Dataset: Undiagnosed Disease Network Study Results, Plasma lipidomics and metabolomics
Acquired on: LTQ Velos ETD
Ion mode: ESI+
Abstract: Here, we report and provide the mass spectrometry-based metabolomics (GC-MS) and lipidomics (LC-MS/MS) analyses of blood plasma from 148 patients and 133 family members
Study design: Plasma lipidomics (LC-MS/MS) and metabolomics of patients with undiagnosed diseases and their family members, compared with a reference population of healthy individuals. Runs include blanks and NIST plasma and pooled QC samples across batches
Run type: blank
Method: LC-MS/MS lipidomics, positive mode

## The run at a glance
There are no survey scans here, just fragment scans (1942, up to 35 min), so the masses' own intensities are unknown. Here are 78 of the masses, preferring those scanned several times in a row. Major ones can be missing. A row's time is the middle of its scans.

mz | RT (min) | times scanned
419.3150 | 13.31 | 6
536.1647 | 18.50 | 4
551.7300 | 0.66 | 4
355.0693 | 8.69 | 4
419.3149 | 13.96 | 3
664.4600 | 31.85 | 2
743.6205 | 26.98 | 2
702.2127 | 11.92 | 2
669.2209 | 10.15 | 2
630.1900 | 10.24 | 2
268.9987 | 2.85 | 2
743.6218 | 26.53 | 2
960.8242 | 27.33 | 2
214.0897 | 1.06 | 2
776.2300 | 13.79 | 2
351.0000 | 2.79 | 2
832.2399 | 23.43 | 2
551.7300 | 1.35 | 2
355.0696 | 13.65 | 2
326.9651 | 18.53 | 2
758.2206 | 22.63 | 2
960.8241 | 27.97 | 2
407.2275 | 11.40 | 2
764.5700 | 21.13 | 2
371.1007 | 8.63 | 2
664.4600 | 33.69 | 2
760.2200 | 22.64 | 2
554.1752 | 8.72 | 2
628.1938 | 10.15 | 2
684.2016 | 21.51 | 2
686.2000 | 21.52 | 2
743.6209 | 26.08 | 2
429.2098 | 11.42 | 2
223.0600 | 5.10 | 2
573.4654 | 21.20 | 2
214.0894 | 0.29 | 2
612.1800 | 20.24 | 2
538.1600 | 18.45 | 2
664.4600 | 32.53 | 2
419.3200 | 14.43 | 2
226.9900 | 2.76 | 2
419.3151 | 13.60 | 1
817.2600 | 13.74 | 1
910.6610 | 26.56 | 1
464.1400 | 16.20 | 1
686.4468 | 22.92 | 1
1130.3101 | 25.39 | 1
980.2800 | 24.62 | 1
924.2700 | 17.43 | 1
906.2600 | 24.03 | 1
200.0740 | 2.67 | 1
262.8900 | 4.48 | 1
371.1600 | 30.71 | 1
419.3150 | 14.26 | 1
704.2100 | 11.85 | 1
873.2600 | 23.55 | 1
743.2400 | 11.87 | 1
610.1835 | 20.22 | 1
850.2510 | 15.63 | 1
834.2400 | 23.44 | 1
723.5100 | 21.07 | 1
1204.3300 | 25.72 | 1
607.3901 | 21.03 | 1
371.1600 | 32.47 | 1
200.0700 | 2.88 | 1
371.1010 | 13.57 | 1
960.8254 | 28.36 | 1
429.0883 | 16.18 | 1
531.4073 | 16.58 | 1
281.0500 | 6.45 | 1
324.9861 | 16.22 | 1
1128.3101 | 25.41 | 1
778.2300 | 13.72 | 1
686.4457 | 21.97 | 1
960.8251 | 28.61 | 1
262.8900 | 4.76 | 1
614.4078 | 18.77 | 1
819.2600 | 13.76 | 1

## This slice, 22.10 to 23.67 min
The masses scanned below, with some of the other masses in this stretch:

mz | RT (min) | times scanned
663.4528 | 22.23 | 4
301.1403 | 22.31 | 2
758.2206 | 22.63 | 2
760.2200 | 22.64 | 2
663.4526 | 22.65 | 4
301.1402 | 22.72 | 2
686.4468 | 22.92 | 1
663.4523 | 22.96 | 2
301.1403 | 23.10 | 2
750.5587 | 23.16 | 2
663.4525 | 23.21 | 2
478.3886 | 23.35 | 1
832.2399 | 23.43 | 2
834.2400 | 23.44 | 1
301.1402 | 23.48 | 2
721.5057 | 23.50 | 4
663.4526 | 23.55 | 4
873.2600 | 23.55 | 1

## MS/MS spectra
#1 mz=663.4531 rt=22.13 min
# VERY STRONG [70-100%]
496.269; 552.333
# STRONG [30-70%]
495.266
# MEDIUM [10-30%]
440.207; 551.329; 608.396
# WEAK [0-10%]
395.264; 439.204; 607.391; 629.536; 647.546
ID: Likely Tris(2,4-di-tert-butylphenyl)phosphate, CC(C)(C)c1ccc(OP(=O)(Oc2ccc(C(C)(C)C)cc2C(C)(C)C)Oc2ccc(C(C)(C)C)cc2C(C)(C)C)c(C(C)(C)C)c1 (C42H63O4P, [M+H]+). Class: Organic phosphoric acids and derivatives.
Ranked candidates for C42H63O4P [M+H]+:
- 0.81 Tris(2,4-di-tert-butylphenyl)phosphate, CC(C)(C)c1ccc(OP(=O)(Oc2ccc(C(C)(C)C)cc2C(C)(C)C)Oc2ccc(C(C)(C)C)cc2C(C)(C)C)c(C(C)(C)C)c1
- 0.19 other
Annotated peaks:
- 608.396 = C38H57O4P+•
- 552.333 = C34H49O4P+•
- 551.329 = C34H48O4P+
- 495.266 = C30H40O4P+
- 439.204 = C26H32O4P+

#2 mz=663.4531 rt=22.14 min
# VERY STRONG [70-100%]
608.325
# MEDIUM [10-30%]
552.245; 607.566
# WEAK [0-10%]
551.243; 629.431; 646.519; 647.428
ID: Ion formula C42H64O4P+; adduct and structure open. A better scan would help confirm this. Much of the strong signal is not assigned to this ion.

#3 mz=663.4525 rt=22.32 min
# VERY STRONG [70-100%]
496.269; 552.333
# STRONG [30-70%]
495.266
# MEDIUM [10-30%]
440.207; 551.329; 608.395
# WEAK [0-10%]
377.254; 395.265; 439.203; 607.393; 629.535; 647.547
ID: Likely Tris(2,4-di-tert-butylphenyl)phosphate, CC(C)(C)c1ccc(OP(=O)(Oc2ccc(C(C)(C)C)cc2C(C)(C)C)Oc2ccc(C(C)(C)C)cc2C(C)(C)C)c(C(C)(C)C)c1 (C42H63O4P, [M+H]+). Class: Organic phosphoric acids and derivatives.
Ranked candidates for C42H63O4P [M+H]+:
- 0.81 Tris(2,4-di-tert-butylphenyl)phosphate, CC(C)(C)c1ccc(OP(=O)(Oc2ccc(C(C)(C)C)cc2C(C)(C)C)Oc2ccc(C(C)(C)C)cc2C(C)(C)C)c(C(C)(C)C)c1
- 0.19 other
Annotated peaks:
- 608.395 = C38H57O4P+•
- 552.333 = C34H49O4P+•
- 551.329 = C34H48O4P+
- 495.266 = C30H40O4P+
- 439.203 = C26H32O4P+

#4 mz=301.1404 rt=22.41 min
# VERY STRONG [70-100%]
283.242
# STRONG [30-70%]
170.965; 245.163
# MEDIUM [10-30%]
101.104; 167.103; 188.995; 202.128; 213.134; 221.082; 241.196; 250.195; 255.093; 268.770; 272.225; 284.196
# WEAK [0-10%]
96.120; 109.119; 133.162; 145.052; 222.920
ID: Ion formula C16H22NaO4+; adduct and structure open. This ion alone may not settle the call.

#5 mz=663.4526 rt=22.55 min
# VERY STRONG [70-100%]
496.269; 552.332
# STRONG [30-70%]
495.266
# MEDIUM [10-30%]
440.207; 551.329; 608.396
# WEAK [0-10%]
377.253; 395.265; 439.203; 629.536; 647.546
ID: Likely Tris(2,4-di-tert-butylphenyl)phosphate, CC(C)(C)c1ccc(OP(=O)(Oc2ccc(C(C)(C)C)cc2C(C)(C)C)Oc2ccc(C(C)(C)C)cc2C(C)(C)C)c(C(C)(C)C)c1 (C42H63O4P, [M+H]+). Class: Organic phosphoric acids and derivatives.
Ranked candidates for C42H63O4P [M+H]+:
- 0.81 Tris(2,4-di-tert-butylphenyl)phosphate, CC(C)(C)c1ccc(OP(=O)(Oc2ccc(C(C)(C)C)cc2C(C)(C)C)Oc2ccc(C(C)(C)C)cc2C(C)(C)C)c(C(C)(C)C)c1
- 0.19 other
Annotated peaks:
- 608.396 = C38H57O4P+•
- 552.332 = C34H49O4P+•
- 551.329 = C34H48O4P+
- 495.266 = C30H40O4P+
- 439.203 = C26H32O4P+

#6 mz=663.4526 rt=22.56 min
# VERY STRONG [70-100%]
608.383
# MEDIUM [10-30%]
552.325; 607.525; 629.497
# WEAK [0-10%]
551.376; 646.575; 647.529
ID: Ion formula C42H64O4P+; adduct and structure open. A better scan would help confirm this. Much of the strong signal is not assigned to this ion.

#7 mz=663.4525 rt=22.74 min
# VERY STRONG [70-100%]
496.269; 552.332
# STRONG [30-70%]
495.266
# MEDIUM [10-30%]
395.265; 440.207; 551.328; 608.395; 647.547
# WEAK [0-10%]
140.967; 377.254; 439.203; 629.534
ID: Likely Tris(2,4-di-tert-butylphenyl)phosphate, CC(C)(C)c1ccc(OP(=O)(Oc2ccc(C(C)(C)C)cc2C(C)(C)C)Oc2ccc(C(C)(C)C)cc2C(C)(C)C)c(C(C)(C)C)c1 (C42H63O4P, [M+H]+). Class: Organic phosphoric acids and derivatives.
Ranked candidates for C42H63O4P [M+H]+:
- 0.80 Tris(2,4-di-tert-butylphenyl)phosphate, CC(C)(C)c1ccc(OP(=O)(Oc2ccc(C(C)(C)C)cc2C(C)(C)C)Oc2ccc(C(C)(C)C)cc2C(C)(C)C)c(C(C)(C)C)c1
- 0.20 other
Annotated peaks:
- 608.395 = C38H57O4P+•
- 552.332 = C34H49O4P+•
- 551.328 = C34H48O4P+
- 495.266 = C30H40O4P+
- 439.203 = C26H32O4P+

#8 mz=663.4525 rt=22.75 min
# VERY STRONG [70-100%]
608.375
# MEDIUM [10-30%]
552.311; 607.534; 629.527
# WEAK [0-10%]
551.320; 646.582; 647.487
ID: Ion formula C42H64O4P+; adduct and structure open. A better scan would help confirm this. Much of the strong signal is not assigned to this ion.

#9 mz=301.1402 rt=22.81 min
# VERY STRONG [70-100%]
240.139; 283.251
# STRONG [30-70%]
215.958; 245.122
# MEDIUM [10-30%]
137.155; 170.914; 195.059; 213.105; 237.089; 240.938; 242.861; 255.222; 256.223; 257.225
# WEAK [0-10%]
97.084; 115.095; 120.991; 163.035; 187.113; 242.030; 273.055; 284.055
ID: Best ion formula, uncertain: C16H22NaO4+. A better scan would help confirm this.

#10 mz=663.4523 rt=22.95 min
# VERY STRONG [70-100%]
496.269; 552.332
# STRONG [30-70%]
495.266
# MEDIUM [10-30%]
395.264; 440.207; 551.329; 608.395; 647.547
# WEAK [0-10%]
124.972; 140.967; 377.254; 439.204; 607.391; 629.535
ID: Likely Tris(2,4-di-tert-butylphenyl)phosphate, CC(C)(C)c1ccc(OP(=O)(Oc2ccc(C(C)(C)C)cc2C(C)(C)C)Oc2ccc(C(C)(C)C)cc2C(C)(C)C)c(C(C)(C)C)c1 (C42H63O4P, [M+H]+). Class: Organic phosphoric acids and derivatives.
Ranked candidates for C42H63O4P [M+H]+:
- 0.80 Tris(2,4-di-tert-butylphenyl)phosphate, CC(C)(C)c1ccc(OP(=O)(Oc2ccc(C(C)(C)C)cc2C(C)(C)C)Oc2ccc(C(C)(C)C)cc2C(C)(C)C)c(C(C)(C)C)c1
- 0.20 other
Annotated peaks:
- 608.395 = C38H57O4P+•
- 552.332 = C34H49O4P+•
- 551.329 = C34H48O4P+
- 495.266 = C30H40O4P+
- 439.204 = C26H32O4P+

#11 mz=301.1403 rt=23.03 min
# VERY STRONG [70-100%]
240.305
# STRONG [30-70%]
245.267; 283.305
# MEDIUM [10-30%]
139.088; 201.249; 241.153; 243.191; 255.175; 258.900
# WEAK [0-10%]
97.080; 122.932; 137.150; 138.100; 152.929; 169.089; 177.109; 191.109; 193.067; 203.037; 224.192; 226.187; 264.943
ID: Ion formula C16H22NaO4+; adduct and structure open. This ion alone may not settle the call.

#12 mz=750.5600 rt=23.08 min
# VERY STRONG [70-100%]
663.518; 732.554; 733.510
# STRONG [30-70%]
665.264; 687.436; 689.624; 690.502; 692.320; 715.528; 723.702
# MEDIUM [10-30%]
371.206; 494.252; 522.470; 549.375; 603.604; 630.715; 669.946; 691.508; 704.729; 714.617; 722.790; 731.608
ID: Losses from the precursor: H2O to 732.554, H2O + NH3 to 715.528. No formula scored well. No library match.

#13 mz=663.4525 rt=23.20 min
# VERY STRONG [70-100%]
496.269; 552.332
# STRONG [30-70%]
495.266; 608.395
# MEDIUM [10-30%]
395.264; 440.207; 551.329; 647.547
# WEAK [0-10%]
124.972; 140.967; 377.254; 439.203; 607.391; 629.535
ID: Likely Tris(2,4-di-tert-butylphenyl)phosphate, CC(C)(C)c1ccc(OP(=O)(Oc2ccc(C(C)(C)C)cc2C(C)(C)C)Oc2ccc(C(C)(C)C)cc2C(C)(C)C)c(C(C)(C)C)c1 (C42H63O4P, [M+H]+). Class: Organic phosphoric acids and derivatives.
Ranked candidates for C42H63O4P [M+H]+:
- 0.80 Tris(2,4-di-tert-butylphenyl)phosphate, CC(C)(C)c1ccc(OP(=O)(Oc2ccc(C(C)(C)C)cc2C(C)(C)C)Oc2ccc(C(C)(C)C)cc2C(C)(C)C)c(C(C)(C)C)c1
- 0.20 other
Annotated peaks:
- 608.395 = C38H57O4P+•
- 552.332 = C34H49O4P+•
- 551.329 = C34H48O4P+
- 495.266 = C30H40O4P+
- 439.203 = C26H32O4P+

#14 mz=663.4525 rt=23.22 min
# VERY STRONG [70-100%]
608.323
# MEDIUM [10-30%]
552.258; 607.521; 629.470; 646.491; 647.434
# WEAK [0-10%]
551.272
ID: Ion formula C42H64O4P+; adduct and structure open. A better scan would help confirm this. Much of the strong signal is not assigned to this ion.

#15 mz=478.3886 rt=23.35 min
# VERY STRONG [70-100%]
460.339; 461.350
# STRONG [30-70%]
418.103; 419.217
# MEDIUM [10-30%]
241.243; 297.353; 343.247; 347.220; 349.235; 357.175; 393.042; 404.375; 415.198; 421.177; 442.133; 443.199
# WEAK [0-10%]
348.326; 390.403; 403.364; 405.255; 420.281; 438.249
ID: Best ion formula, uncertain: C29H52NO4+. Much of the strong signal is not assigned to this ion.

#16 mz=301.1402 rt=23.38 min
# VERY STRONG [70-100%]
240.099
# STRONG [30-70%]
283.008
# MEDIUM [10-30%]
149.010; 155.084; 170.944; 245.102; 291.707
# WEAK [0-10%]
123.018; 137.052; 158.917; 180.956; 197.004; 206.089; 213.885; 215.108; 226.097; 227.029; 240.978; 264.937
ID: Ion formula C16H22NaO4+; adduct and structure open. This ion alone may not settle the call.

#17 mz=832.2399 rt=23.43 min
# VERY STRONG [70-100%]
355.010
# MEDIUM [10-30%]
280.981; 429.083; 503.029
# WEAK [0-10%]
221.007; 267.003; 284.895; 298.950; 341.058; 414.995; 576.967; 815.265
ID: Likely siloxane background ion. A better scan would help confirm this.

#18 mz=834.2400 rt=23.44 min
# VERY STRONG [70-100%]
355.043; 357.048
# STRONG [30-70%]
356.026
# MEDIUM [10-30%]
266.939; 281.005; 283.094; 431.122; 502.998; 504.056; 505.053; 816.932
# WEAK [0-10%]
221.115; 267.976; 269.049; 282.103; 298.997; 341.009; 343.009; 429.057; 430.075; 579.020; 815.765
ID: Likely siloxane background ion. A better scan would help confirm this.

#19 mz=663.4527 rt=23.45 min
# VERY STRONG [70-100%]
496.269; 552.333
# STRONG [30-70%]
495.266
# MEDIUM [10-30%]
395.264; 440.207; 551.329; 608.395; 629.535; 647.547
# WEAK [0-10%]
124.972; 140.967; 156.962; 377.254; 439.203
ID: Likely Tris(2,4-di-tert-butylphenyl)phosphate, CC(C)(C)c1ccc(OP(=O)(Oc2ccc(C(C)(C)C)cc2C(C)(C)C)Oc2ccc(C(C)(C)C)cc2C(C)(C)C)c(C(C)(C)C)c1 (C42H63O4P, [M+H]+).
Ranked candidates for C42H63O4P [M+H]+:
- 0.80 Tris(2,4-di-tert-butylphenyl)phosphate, CC(C)(C)c1ccc(OP(=O)(Oc2ccc(C(C)(C)C)cc2C(C)(C)C)Oc2ccc(C(C)(C)C)cc2C(C)(C)C)c(C(C)(C)C)c1
- 0.20 other
Annotated peaks:
- 608.395 = C38H57O4P+•
- 552.333 = C34H49O4P+•
- 551.329 = C34H48O4P+
- 495.266 = C30H40O4P+
- 439.203 = C26H32O4P+

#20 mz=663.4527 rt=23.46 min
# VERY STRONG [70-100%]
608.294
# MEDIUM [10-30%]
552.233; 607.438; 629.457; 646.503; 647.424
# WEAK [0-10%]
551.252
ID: Ion formula C42H64O4P+; adduct and structure open. A better scan would help confirm this. Much of the strong signal is not assigned to this ion.

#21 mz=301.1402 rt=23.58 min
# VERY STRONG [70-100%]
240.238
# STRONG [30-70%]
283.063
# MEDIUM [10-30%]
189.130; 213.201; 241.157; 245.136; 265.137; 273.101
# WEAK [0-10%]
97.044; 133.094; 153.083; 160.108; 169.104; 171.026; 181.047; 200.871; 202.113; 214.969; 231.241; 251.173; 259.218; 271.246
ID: Ion formula C16H22NaO4+; adduct and structure open. This ion alone may not settle the call.

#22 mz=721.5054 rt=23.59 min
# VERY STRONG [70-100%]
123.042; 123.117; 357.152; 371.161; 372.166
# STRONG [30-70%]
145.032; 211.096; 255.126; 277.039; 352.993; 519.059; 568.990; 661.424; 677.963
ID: Best ion formula, uncertain: C38H74O10P+. A better scan would help confirm this.

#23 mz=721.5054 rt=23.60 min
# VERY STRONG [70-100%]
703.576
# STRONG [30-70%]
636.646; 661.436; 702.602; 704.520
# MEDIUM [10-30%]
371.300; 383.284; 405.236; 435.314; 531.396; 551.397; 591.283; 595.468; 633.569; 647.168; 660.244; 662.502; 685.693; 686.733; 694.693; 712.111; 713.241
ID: Best ion formula, uncertain: C38H74O10P+. A better scan would help confirm this.

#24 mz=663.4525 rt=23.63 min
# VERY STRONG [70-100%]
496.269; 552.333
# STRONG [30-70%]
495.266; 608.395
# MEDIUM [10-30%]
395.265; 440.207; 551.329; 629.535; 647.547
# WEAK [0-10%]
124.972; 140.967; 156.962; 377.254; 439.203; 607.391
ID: Likely Tris(2,4-di-tert-butylphenyl)phosphate, CC(C)(C)c1ccc(OP(=O)(Oc2ccc(C(C)(C)C)cc2C(C)(C)C)Oc2ccc(C(C)(C)C)cc2C(C)(C)C)c(C(C)(C)C)c1 (C42H63O4P, [M+H]+). Class: Organic phosphoric acids and derivatives.
Ranked candidates for C42H63O4P [M+H]+:
- 0.79 Tris(2,4-di-tert-butylphenyl)phosphate, CC(C)(C)c1ccc(OP(=O)(Oc2ccc(C(C)(C)C)cc2C(C)(C)C)Oc2ccc(C(C)(C)C)cc2C(C)(C)C)c(C(C)(C)C)c1
- 0.21 other
Annotated peaks:
- 608.395 = C38H57O4P+•
- 552.333 = C34H49O4P+•
- 551.329 = C34H48O4P+
- 495.266 = C30H40O4P+
- 439.203 = C26H32O4P+

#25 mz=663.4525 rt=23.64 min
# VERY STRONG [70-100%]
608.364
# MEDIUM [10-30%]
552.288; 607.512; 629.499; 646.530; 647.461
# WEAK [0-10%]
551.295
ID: Ion formula C42H64O4P+; adduct and structure open. A better scan would help confirm this. Much of the strong signal is not assigned to this ion.

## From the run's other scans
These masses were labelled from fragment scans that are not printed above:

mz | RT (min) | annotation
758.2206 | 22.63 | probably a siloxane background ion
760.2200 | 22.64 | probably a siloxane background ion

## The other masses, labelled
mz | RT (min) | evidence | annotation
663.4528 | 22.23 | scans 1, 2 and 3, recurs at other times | likely Tris(2,4-di-tert-butylphenyl)phosphate, C42H63O4P [M+H]+, usually a lab contaminant (perhaps background, or a peak's tail)
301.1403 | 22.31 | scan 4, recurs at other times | probably C16H22NaO4+ (perhaps background, or a peak's tail)
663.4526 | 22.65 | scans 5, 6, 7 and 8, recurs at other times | likely Tris(2,4-di-tert-butylphenyl)phosphate, C42H63O4P [M+H]+, usually a lab contaminant (perhaps background, or a peak's tail)
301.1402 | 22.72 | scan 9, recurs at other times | tentatively C16H22NaO4+ (perhaps background, or a peak's tail)
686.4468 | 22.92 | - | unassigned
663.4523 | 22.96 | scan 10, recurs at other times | likely Tris(2,4-di-tert-butylphenyl)phosphate, C42H63O4P [M+H]+, usually a lab contaminant (perhaps background, or a peak's tail)
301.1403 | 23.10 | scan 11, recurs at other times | probably C16H22NaO4+ (perhaps background, or a peak's tail)
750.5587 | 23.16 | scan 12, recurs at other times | unassigned (perhaps background, or a peak's tail)
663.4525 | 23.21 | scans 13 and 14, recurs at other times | likely Tris(2,4-di-tert-butylphenyl)phosphate, C42H63O4P [M+H]+, usually a lab contaminant (perhaps background, or a peak's tail)
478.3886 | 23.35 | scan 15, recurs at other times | tentatively C29H52NO4+ (the spectrum may be mixed) (perhaps background, or a peak's tail)
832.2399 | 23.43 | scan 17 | probably a siloxane background ion
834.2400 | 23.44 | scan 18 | probably a siloxane background ion
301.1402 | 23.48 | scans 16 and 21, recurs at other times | probably C16H22NaO4+ (perhaps background, or a peak's tail)
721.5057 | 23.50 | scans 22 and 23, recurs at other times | tentatively C38H74O10P+ (perhaps background, or a peak's tail)
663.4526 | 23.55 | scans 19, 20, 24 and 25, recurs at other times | likely Tris(2,4-di-tert-butylphenyl)phosphate, C42H63O4P [M+H]+, usually a lab contaminant (perhaps background, or a peak's tail)
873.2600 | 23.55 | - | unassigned